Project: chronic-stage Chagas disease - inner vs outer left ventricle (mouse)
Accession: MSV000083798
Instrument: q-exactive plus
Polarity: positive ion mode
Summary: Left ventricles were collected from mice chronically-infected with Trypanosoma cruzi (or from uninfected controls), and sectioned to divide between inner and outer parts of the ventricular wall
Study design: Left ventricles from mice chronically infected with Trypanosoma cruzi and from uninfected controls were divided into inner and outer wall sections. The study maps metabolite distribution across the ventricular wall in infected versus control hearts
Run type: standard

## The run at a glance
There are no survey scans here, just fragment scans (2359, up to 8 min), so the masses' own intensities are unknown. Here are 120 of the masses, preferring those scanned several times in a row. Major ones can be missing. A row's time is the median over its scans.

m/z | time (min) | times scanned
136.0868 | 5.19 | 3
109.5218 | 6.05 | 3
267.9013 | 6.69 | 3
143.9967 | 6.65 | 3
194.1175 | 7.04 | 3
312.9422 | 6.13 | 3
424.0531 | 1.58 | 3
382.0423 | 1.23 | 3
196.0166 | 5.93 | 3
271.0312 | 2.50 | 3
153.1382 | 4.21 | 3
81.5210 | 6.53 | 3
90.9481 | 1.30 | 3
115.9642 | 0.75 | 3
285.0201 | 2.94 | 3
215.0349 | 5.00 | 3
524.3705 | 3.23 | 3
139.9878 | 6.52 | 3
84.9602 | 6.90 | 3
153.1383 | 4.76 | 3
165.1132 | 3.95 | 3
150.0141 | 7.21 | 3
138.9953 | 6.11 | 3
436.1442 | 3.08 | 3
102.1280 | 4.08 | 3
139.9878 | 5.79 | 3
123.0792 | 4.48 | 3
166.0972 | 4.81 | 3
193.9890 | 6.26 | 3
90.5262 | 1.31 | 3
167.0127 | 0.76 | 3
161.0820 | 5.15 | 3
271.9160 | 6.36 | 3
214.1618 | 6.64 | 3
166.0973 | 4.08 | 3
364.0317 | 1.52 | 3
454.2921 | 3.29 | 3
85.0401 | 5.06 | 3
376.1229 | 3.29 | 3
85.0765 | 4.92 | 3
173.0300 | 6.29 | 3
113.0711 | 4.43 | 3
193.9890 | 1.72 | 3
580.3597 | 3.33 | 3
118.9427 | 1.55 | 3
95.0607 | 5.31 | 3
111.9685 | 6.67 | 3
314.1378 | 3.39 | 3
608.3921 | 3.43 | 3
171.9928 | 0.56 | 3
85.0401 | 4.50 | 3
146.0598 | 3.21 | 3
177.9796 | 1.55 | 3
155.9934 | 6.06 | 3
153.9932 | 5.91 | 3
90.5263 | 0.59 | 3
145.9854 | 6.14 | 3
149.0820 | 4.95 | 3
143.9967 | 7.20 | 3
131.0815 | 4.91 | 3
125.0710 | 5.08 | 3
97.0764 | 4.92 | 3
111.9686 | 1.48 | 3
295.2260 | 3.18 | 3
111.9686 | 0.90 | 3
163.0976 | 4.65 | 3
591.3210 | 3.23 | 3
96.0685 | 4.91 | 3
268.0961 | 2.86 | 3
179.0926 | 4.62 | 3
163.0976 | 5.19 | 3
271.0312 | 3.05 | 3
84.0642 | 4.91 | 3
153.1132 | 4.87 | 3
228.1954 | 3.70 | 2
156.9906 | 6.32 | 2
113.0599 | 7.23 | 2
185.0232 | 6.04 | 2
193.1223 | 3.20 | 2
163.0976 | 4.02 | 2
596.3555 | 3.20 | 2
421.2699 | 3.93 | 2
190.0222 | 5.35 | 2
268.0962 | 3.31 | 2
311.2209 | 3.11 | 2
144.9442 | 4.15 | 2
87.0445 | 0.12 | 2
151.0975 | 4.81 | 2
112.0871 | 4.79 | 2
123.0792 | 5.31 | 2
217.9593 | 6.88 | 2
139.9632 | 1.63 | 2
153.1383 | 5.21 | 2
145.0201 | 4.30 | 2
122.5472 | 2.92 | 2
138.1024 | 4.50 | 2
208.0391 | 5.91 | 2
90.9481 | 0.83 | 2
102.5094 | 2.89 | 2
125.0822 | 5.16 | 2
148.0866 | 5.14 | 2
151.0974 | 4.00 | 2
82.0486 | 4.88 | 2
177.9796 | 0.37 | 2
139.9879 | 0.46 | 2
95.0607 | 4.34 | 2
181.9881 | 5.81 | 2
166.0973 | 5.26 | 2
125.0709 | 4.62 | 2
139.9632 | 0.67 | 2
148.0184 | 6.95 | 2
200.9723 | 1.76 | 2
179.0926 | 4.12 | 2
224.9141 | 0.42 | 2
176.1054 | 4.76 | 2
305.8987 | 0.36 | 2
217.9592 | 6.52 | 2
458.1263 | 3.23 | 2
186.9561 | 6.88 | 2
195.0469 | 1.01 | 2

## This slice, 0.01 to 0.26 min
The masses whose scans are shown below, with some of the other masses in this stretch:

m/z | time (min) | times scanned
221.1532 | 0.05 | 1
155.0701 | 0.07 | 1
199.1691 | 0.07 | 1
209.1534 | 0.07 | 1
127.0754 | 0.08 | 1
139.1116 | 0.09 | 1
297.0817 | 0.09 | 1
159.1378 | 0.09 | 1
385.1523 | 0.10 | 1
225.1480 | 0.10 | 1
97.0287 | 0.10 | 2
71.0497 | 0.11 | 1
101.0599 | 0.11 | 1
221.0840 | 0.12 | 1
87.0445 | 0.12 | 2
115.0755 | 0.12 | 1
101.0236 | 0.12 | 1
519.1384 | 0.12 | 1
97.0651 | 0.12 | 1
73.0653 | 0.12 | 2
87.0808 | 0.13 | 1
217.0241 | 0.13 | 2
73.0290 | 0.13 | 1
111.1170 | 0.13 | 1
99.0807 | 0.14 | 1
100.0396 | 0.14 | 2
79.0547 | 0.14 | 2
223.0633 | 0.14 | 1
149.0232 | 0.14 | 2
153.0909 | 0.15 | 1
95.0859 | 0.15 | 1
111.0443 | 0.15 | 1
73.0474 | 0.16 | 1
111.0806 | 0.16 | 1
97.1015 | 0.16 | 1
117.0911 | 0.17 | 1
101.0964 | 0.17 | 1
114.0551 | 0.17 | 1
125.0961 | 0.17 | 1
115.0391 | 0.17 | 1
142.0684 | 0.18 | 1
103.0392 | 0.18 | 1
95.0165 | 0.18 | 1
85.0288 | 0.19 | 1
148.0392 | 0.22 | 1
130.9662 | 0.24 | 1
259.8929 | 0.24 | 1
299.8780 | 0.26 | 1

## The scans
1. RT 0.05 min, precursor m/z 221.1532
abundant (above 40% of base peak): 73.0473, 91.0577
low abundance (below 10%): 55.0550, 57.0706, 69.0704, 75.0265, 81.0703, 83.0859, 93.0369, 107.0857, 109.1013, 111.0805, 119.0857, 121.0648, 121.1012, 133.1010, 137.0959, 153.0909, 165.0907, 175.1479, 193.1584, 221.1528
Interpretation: Best ion formula, uncertain: C14H21O2+. The call may need more than this one scan. Some main peaks are unassigned, so the spectrum may be mixed.

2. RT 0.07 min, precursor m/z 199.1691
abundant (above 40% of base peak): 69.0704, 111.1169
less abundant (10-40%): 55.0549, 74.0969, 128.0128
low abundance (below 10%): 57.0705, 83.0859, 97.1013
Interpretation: C12H23O2+; most likely C12H22O2 as [M+H]+. No structure assigned. Confidence 0.88.
Annotated peaks:
  55.0549 C4H7+
  57.0705 C4H9+
  69.0704 C5H9+
  83.0859 C6H11+
  111.1169 C8H15+ (C4H8O2 lost)

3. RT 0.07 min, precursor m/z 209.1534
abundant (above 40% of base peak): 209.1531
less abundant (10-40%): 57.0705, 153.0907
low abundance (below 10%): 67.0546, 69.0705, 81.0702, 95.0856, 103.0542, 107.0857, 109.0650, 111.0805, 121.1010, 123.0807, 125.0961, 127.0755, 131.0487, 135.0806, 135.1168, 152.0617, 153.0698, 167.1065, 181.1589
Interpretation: C13H21O2+; most likely C13H20O2 as [M+H]+. No structure assigned. Confidence 0.86.
Annotated peaks:
  57.0705 C4H9+
  67.0546 C5H7+
  69.0705 C5H9+
  81.0702 C6H9+
  95.0856 C7H11+
  103.0542 C8H7+
  107.0857 C8H11+
  109.0650 C7H9O+
  111.0805 C7H11O+ (C6H10O lost)
  121.1010 C9H13+ (C4H8O2 lost)
  123.0807 C8H11O+ (C5H10O lost)
  125.0961 C8H13O+ (C5H8O lost)
  127.0755 C7H11O2+ (C6H10 lost)
  135.0806 C9H11O+ (C4H10O lost)
  135.1168 C10H15+ (C3H6O2 lost)
  153.0907 C9H13O2+ (C4H8 lost)
  167.1065 C10H15O2+ (C3H6 lost)
  181.1589 C12H21O+ (CO lost)
  209.1531 precursor

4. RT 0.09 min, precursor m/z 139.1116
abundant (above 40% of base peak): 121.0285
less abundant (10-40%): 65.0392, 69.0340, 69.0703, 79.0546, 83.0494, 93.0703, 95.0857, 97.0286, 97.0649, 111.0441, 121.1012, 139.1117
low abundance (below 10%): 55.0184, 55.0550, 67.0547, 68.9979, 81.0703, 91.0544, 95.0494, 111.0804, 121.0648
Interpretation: Ion formula C9H15O+; adduct and structure open. Confidence 1.00. Likely class: Fatty Acyls.
Annotated peaks:
  55.0184 C3H3O+ (C6H12 lost)
  55.0550 C4H7+ (C5H8O lost)
  65.0392 C5H5+ (C4H10O lost)
  67.0547 C5H7+ (C4H8O lost)
  69.0340 C4H5O+ (C5H10 lost)
  69.0703 C5H9+ (C4H6O lost)
  79.0546 C6H7+ (C3H8O lost)
  81.0703 C6H9+ (C3H6O lost)
  83.0494 C5H7O+ (C4H8 lost)
  91.0544 C7H7+
  93.0703 C7H9+ (C2H6O lost)
  95.0494 C6H7O+ (C3H8 lost)
  95.0857 C7H11+ (C2H4O lost)
  97.0649 C6H9O+ (C3H6 lost)
  111.0804 C7H11O+ (C2H4 lost)
  121.1012 C9H13+ (H2O lost)
  139.1117 precursor

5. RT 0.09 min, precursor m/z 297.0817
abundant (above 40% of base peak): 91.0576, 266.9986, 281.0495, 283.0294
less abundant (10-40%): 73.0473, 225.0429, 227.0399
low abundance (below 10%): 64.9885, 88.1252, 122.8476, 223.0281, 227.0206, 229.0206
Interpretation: Probably not a sample metabolite as such: iron adduct ion, FeC10H25O4S+. Confidence 0.68.

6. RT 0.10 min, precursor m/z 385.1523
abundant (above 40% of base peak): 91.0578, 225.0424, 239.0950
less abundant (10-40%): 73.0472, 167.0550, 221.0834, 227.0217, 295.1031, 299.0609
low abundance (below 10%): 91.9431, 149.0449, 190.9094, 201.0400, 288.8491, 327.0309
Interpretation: Likely siloxane background ion. Confidence 0.95.

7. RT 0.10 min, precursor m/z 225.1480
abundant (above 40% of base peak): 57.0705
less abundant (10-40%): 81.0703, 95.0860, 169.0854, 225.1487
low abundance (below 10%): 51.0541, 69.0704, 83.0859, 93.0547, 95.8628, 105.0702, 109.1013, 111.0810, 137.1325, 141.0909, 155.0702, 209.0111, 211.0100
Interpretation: C13H21O3+; most likely C13H20O3 as [M+H]+. No structure assigned. Confidence 0.85.
Annotated peaks:
  57.0705 C4H9+
  69.0704 C5H9+
  81.0703 C6H9+
  83.0859 C6H11+
  93.0547 C3H9O3+
  95.0860 C7H11+
  105.0702 C8H9+
  109.1013 C8H13+
  111.0810 C7H11O+
  137.1325 C10H17+ (C3H4O3 lost)
  141.0909 C8H13O2+ (C5H8O lost)
  155.0702 C8H11O3+ (C5H10 lost)
  169.0854 C9H13O3+ (C4H8 lost)
  225.1487 precursor
Ranked candidates for C13H20O3 [M+H]+:
  0.07 8-tert-butyl-2-oxaspiro[4.5]decane-1,3-dione, CC(C)(C)C1CCC2(CC1)CC(=O)OC2=O
  0.04 Nipyrone A, CCC(C)CC(C)c1cc(O)c(C)c(=O)o1
  0.89 not listed

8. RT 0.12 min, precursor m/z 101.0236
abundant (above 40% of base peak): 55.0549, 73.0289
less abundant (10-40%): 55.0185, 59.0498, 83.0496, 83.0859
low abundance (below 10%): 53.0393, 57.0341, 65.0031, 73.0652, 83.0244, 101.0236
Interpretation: Ion formula C4H5O3+; adduct and structure open. Some main peaks are unassigned, so the spectrum may be mixed.

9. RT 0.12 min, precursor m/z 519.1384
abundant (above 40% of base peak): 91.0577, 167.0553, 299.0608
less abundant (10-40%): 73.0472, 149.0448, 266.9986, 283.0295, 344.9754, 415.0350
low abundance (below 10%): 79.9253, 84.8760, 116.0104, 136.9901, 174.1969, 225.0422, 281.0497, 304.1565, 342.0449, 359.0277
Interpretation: Likely siloxane background ion. Confidence 0.95.

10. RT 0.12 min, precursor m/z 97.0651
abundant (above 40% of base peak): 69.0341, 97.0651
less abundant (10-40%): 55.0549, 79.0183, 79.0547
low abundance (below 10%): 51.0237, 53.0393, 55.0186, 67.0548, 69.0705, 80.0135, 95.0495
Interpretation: Ion formula C6H9O+; adduct and structure open. Confidence 1.00.
Annotated peaks:
  55.0186 C3H3O+ (C3H6 lost)
  55.0549 C4H7+ (C2H2O lost)
  67.0548 C5H7+ (CH2O lost)
  69.0341 C4H5O+ (C2H4 lost)
  69.0705 C5H9+ (CO lost)
  79.0547 C6H7+ (H2O lost)
  97.0651 precursor
Ranked candidates:
  0.10 2-cyclohexen-1-one, O=C1C=CCCC1 as [M+H]+
  0.03 5-hexenoic acid, C=CCCCC(=O)O as [M+H-H2O]+
  0.87 not listed

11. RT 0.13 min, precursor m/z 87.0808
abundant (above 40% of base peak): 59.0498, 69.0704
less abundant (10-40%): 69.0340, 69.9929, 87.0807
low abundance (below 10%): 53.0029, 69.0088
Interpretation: Mass differences fit H2O to 69.0704, C2H4 to 59.0498. Low-mass fragments fit 69.0704 C5H9+.

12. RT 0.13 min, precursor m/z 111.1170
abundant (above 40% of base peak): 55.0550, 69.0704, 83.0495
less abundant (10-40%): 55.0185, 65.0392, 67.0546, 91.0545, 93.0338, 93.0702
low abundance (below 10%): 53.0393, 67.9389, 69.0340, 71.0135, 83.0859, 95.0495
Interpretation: Ion formula C8H15+; adduct and structure open. Confidence 0.97.
Annotated peaks:
  53.0393 C4H5+ (C4H10 lost)
  55.0550 C4H7+ (C4H8 lost)
  67.0546 C5H7+ (C3H8 lost)
  69.0704 C5H9+ (C3H6 lost)
  83.0859 C6H11+ (C2H4 lost)

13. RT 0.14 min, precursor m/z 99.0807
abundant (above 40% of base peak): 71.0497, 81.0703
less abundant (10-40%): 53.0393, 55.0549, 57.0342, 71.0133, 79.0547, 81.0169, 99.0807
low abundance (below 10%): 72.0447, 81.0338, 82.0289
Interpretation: C6H11O+; most likely C6H10O as [M+H]+. No structure assigned. Confidence 0.97. Likely class: Organooxygen compounds.
Annotated peaks:
  53.0393 C4H5+ (C2H6O lost)
  55.0549 C4H7+ (C2H4O lost)
  57.0342 C3H5O+ (C3H6 lost)
  71.0497 C4H7O+ (C2H4 lost)
  81.0703 C6H9+ (H2O lost)
  99.0807 precursor
Ranked candidates for C6H10O [M+H]+:
  0.31 hexenal, CCCC=CC=O
  0.13 Cyclohexanone, O=C1CCCCC1
  0.04 4-hexen-3-one, CC=CC(=O)CC
  0.52 not listed

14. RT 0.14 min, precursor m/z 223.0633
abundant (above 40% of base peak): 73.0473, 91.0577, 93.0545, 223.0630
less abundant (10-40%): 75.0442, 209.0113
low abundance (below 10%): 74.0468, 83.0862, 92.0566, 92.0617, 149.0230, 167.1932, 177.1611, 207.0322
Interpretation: Low-mass fragments fit 93.0545 C3H9O3+, 75.0442 C3H7O2+.

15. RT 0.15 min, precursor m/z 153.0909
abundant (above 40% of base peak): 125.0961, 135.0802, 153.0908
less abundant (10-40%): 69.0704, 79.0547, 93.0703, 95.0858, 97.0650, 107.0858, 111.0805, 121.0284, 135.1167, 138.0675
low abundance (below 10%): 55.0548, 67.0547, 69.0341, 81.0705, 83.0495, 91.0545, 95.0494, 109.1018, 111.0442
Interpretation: C9H13O2+; most likely C9H12O2 as [M+H]+. No structure assigned. Confidence 0.83.
Annotated peaks:
  55.0548 C4H7+ (C5H6O2 lost)
  67.0547 C5H7+ (C4H6O2 lost)
  69.0341 C4H5O+ (C5H8O lost)
  69.0704 C5H9+ (C4H4O2 lost)
  79.0547 C6H7+ (C3H6O2 lost)
  81.0705 C6H9+ (C3H4O2 lost)
  83.0495 C5H7O+ (C4H6O lost)
  91.0545 C7H7+ (C2H6O2 lost)
  93.0703 C7H9+ (C2H4O2 lost)
  95.0494 C6H7O+ (C3H6O lost)
  95.0858 C7H11+ (C2H2O2 lost)
  97.0650 C6H9O+ (C3H4O lost)
  107.0858 C8H11+ (CH2O2 lost)
  109.1018 C8H13+ (CO2 lost)
  111.0442 C6H7O2+ (C3H6 lost)
  111.0805 C7H11O+ (C2H2O lost)
  125.0961 C8H13O+ (CO lost)
  135.0802 C9H11O+ (H2O lost)
  138.0675 C8H10O2+•
  153.0908 precursor

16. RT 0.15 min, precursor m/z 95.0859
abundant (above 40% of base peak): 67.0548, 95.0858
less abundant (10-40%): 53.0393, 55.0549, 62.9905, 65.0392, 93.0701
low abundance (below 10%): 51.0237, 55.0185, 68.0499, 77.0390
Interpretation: Mass differences fit C2H4 to 67.0548, C3H6 to 53.0393. Low-mass fragments fit 93.0701 C7H9+, 67.0548 C5H7+, 65.0392 C5H5+.

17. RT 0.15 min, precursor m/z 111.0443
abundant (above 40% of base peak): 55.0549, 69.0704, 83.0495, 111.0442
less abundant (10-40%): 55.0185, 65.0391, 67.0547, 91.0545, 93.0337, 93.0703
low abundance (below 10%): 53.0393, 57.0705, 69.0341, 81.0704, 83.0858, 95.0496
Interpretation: C6H7O2+; most likely C6H6O2 as [M+H]+. No structure assigned. Confidence 0.77.
Annotated peaks:
  53.0393 C4H5+ (C2H2O2 lost)
  55.0185 C3H3O+ (C3H4O lost)
  55.0549 C4H7+ (C2O2 lost)
  65.0391 C5H5+ (CH2O2 lost)
  67.0547 C5H7+ (CO2 lost)
  69.0341 C4H5O+ (C2H2O lost)
  83.0495 C5H7O+ (CO lost)
  93.0337 C6H5O+ (H2O lost)
  111.0442 precursor
Ranked candidates for C6H6O2 [M+H]+:
  0.06 2-Acetylfuran, CC(=O)c1ccco1
  0.06 Hydroquinone, Oc1ccc(O)cc1
  0.06 Resorcinol, Oc1cccc(O)c1
  0.04 Catechol, Oc1ccccc1O
  0.78 not listed

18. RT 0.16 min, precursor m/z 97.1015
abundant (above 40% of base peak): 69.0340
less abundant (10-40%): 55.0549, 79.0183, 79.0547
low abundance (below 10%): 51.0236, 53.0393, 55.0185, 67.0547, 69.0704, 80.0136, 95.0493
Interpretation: Mass differences fit C3H6 to 55.0549. Low-mass fragments fit 69.0704 C5H9+, 67.0547 C5H7+.

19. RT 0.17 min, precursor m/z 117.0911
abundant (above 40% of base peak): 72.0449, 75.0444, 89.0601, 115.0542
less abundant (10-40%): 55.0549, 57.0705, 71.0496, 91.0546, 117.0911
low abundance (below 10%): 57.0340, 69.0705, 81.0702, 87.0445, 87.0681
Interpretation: C6H13O2+; most likely C6H12O2 as [M+H]+. No structure assigned. Confidence 0.95.
Annotated peaks:
  55.0549 C4H7+ (C2H6O2 lost)
  57.0340 C3H5O+ (C3H8O lost)
  57.0705 C4H9+ (C2H4O2 lost)
  69.0705 C5H9+ (CH4O2 lost)
  71.0496 C4H7O+ (C2H6O lost)
  75.0444 C3H7O2+ (C3H6 lost)
  81.0702 C6H9+ (2 H2O lost)
  87.0445 C4H7O2+ (C2H6 lost)
  89.0601 C4H9O2+ (C2H4 lost)
  117.0911 precursor
Ranked candidates for C6H12O2 [M+H]+:
  0.36 hexanoate, CCCCCC(=O)O
  0.11 2-Methylvaleric Acid, CCCC(C)C(=O)O
  0.05 4-Methylvaleric acid, CC(C)CCC(=O)O
  0.04 2-ethylbutyric acid, CCC(CC)C(=O)O
  0.44 not listed

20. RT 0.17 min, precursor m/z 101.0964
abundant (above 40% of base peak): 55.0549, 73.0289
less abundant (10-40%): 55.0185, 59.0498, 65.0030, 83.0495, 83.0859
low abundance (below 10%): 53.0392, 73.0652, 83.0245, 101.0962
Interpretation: C6H13O+; most likely C6H12O as [M+H]+. No structure assigned. Confidence 0.97.
Annotated peaks:
  55.0549 C4H7+ (C2H6O lost)
  59.0498 C3H7O+ (C3H6 lost)
  83.0859 C6H11+ (H2O lost)
  101.0962 precursor
Ranked candidates for C6H12O [M+H]+:
  0.27 3-Hexen-1-ol, CCC=CCCO
  0.07 1-hexen-3-ol, C=CC(O)CCC
  0.06 Methyl isobutyl ketone, CC(=O)CC(C)C
  0.05 3-Methyl-1-penten-3-ol, C=CC(C)(O)CC
  0.55 not listed

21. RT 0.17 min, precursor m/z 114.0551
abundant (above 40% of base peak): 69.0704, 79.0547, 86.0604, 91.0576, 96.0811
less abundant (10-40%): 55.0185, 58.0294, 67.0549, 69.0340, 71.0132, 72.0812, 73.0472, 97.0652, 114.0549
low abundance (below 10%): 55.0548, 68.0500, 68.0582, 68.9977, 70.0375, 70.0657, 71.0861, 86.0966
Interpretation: C5H8NO2+; most likely C5H7NO2 as [M+H]+. No structure assigned.

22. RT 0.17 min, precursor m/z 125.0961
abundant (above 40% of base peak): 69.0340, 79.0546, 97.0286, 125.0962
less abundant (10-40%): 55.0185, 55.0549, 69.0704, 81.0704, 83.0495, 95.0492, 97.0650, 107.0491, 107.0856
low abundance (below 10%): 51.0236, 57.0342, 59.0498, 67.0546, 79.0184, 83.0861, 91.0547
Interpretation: Ion formula C8H13O+; adduct and structure open. Confidence 0.99.
Annotated peaks:
  51.0236 C4H3+ (C4H10O lost)
  55.0185 C3H3O+ (C5H10 lost)
  55.0549 C4H7+ (C4H6O lost)
  57.0342 C3H5O+ (C5H8 lost)
  59.0498 C3H7O+ (C5H6 lost)
  67.0546 C5H7+ (C3H6O lost)
  69.0340 C4H5O+ (C4H8 lost)
  69.0704 C5H9+ (C3H4O lost)
  79.0546 C6H7+ (C2H6O lost)
  81.0704 C6H9+ (C2H4O lost)
  83.0495 C5H7O+ (C3H6 lost)
  83.0861 C6H11+ (C2H2O lost)
  91.0547 C7H7+
  95.0492 C6H7O+ (C2H6 lost)
  97.0650 C6H9O+ (C2H4 lost)
  107.0856 C8H11+ (H2O lost)
  125.0962 precursor

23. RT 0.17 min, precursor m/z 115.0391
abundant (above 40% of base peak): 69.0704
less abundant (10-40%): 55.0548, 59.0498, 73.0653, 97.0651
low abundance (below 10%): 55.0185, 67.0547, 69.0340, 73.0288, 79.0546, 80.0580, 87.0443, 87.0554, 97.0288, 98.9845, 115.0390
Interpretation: Best ion formula, uncertain: C5H7O3+. Another ion of the same compound would help confirm this. Some main peaks are unassigned, so the spectrum may be mixed.

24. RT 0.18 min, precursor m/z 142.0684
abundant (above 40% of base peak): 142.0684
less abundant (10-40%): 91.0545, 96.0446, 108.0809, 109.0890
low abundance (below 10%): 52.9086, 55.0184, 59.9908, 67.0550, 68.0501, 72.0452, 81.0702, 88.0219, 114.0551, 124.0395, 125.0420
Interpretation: C7H12NS+; most likely C7H11NS as [M+H]+. No structure assigned. Confidence 0.94.
Annotated peaks:
  59.9908 CH2NS+ (C6H10 lost)
  67.0550 C5H7+ (C2H5NS lost)
  68.0501 C4H6N+ (C3H6S lost)
  81.0702 C6H9+ (CH3NS lost)
  88.0219 C3H6NS+ (C4H6 lost)
  91.0545 C7H7+
  108.0809 C7H10N+ (H2S lost)
  125.0420 C7H9S+ (NH3 lost)
  142.0684 precursor
Ranked candidates for C7H11NS [M+H]+:
  0.11 1-pyrrolidin-2-ylidenepropane-2-thione, CC(=S)C=C1CCCN1
  0.89 not listed

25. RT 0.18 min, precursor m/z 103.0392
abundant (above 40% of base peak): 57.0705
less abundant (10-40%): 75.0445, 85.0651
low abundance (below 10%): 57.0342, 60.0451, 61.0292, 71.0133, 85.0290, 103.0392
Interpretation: Mass differences fit CO to 75.0445. Low-mass fragments fit 75.0445 C3H7O2+.

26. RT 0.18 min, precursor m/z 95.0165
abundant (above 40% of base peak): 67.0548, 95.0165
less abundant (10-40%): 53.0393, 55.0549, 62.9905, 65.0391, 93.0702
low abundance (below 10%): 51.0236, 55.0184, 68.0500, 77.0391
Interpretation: Mass differences fit CH4O to 62.9905.

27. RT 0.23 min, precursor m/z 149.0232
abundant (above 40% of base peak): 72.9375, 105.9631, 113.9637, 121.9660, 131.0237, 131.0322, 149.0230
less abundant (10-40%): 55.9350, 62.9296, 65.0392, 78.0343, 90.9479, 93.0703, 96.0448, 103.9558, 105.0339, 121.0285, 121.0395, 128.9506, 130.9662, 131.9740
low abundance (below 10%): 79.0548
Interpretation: Best ion formula, uncertain: C8H5O3+. Some main peaks are unassigned, so the spectrum may be mixed.

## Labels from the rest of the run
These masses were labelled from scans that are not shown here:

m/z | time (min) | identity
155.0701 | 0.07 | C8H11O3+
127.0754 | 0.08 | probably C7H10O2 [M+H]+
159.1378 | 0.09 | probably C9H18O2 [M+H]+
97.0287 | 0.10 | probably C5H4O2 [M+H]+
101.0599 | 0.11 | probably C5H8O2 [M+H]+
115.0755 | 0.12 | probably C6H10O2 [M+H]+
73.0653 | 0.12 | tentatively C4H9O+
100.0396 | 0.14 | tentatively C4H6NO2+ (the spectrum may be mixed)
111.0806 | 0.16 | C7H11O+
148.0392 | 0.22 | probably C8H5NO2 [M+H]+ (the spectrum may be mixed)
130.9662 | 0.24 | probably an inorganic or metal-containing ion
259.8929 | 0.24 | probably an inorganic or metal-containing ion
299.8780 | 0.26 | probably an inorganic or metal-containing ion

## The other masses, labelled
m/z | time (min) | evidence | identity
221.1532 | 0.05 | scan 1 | tentatively C14H21O2+ (the spectrum may be mixed)
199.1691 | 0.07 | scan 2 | probably C12H22O2 [M+H]+
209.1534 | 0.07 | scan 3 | probably C13H20O2 [M+H]+
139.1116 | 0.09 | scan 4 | C9H15O+
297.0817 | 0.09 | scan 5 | probably an iron adduct ion
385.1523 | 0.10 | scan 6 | probably a siloxane background ion
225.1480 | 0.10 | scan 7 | probably C13H20O3 [M+H]+
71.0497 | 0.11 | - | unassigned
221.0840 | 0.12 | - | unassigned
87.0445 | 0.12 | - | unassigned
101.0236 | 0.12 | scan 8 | probably C4H5O3+ (the spectrum may be mixed)
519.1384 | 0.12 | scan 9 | probably a siloxane background ion
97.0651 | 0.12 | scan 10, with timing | probably [M+H-H2O]+ of the molecule that gives 115.0755 (C6H10O2)
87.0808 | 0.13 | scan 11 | unassigned
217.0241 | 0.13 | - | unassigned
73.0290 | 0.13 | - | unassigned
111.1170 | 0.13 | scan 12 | C8H15+
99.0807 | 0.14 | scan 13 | probably C6H10O [M+H]+
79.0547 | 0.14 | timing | probably [M+H-2H2O]+ of the molecule that gives 115.0755 (C6H10O2)
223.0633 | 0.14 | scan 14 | unassigned
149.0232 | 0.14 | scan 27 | tentatively C8H5O3+ (the spectrum may be mixed)
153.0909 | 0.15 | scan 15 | probably C9H12O2 [M+H]+
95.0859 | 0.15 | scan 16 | unassigned
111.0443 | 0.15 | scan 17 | probably C6H6O2 [M+H]+
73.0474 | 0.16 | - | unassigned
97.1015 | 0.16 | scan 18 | unassigned
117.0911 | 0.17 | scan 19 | probably C6H12O2 [M+H]+
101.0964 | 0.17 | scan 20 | probably C6H12O [M+H]+
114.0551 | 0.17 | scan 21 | probably C5H7NO2 [M+H]+
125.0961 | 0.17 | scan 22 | C8H13O+
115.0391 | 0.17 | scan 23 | tentatively C5H7O3+ (the spectrum may be mixed)
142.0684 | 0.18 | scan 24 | probably C7H11NS [M+H]+
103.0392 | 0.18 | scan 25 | unassigned
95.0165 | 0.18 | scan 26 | unassigned
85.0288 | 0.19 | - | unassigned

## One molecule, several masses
- At 0.12 min, 3 masses probably come from one molecule, C6H10O2: 115.0755 [M+H]+, 97.0651 [M+H-H2O]+ and 79.0547 [M+H-2H2O]+.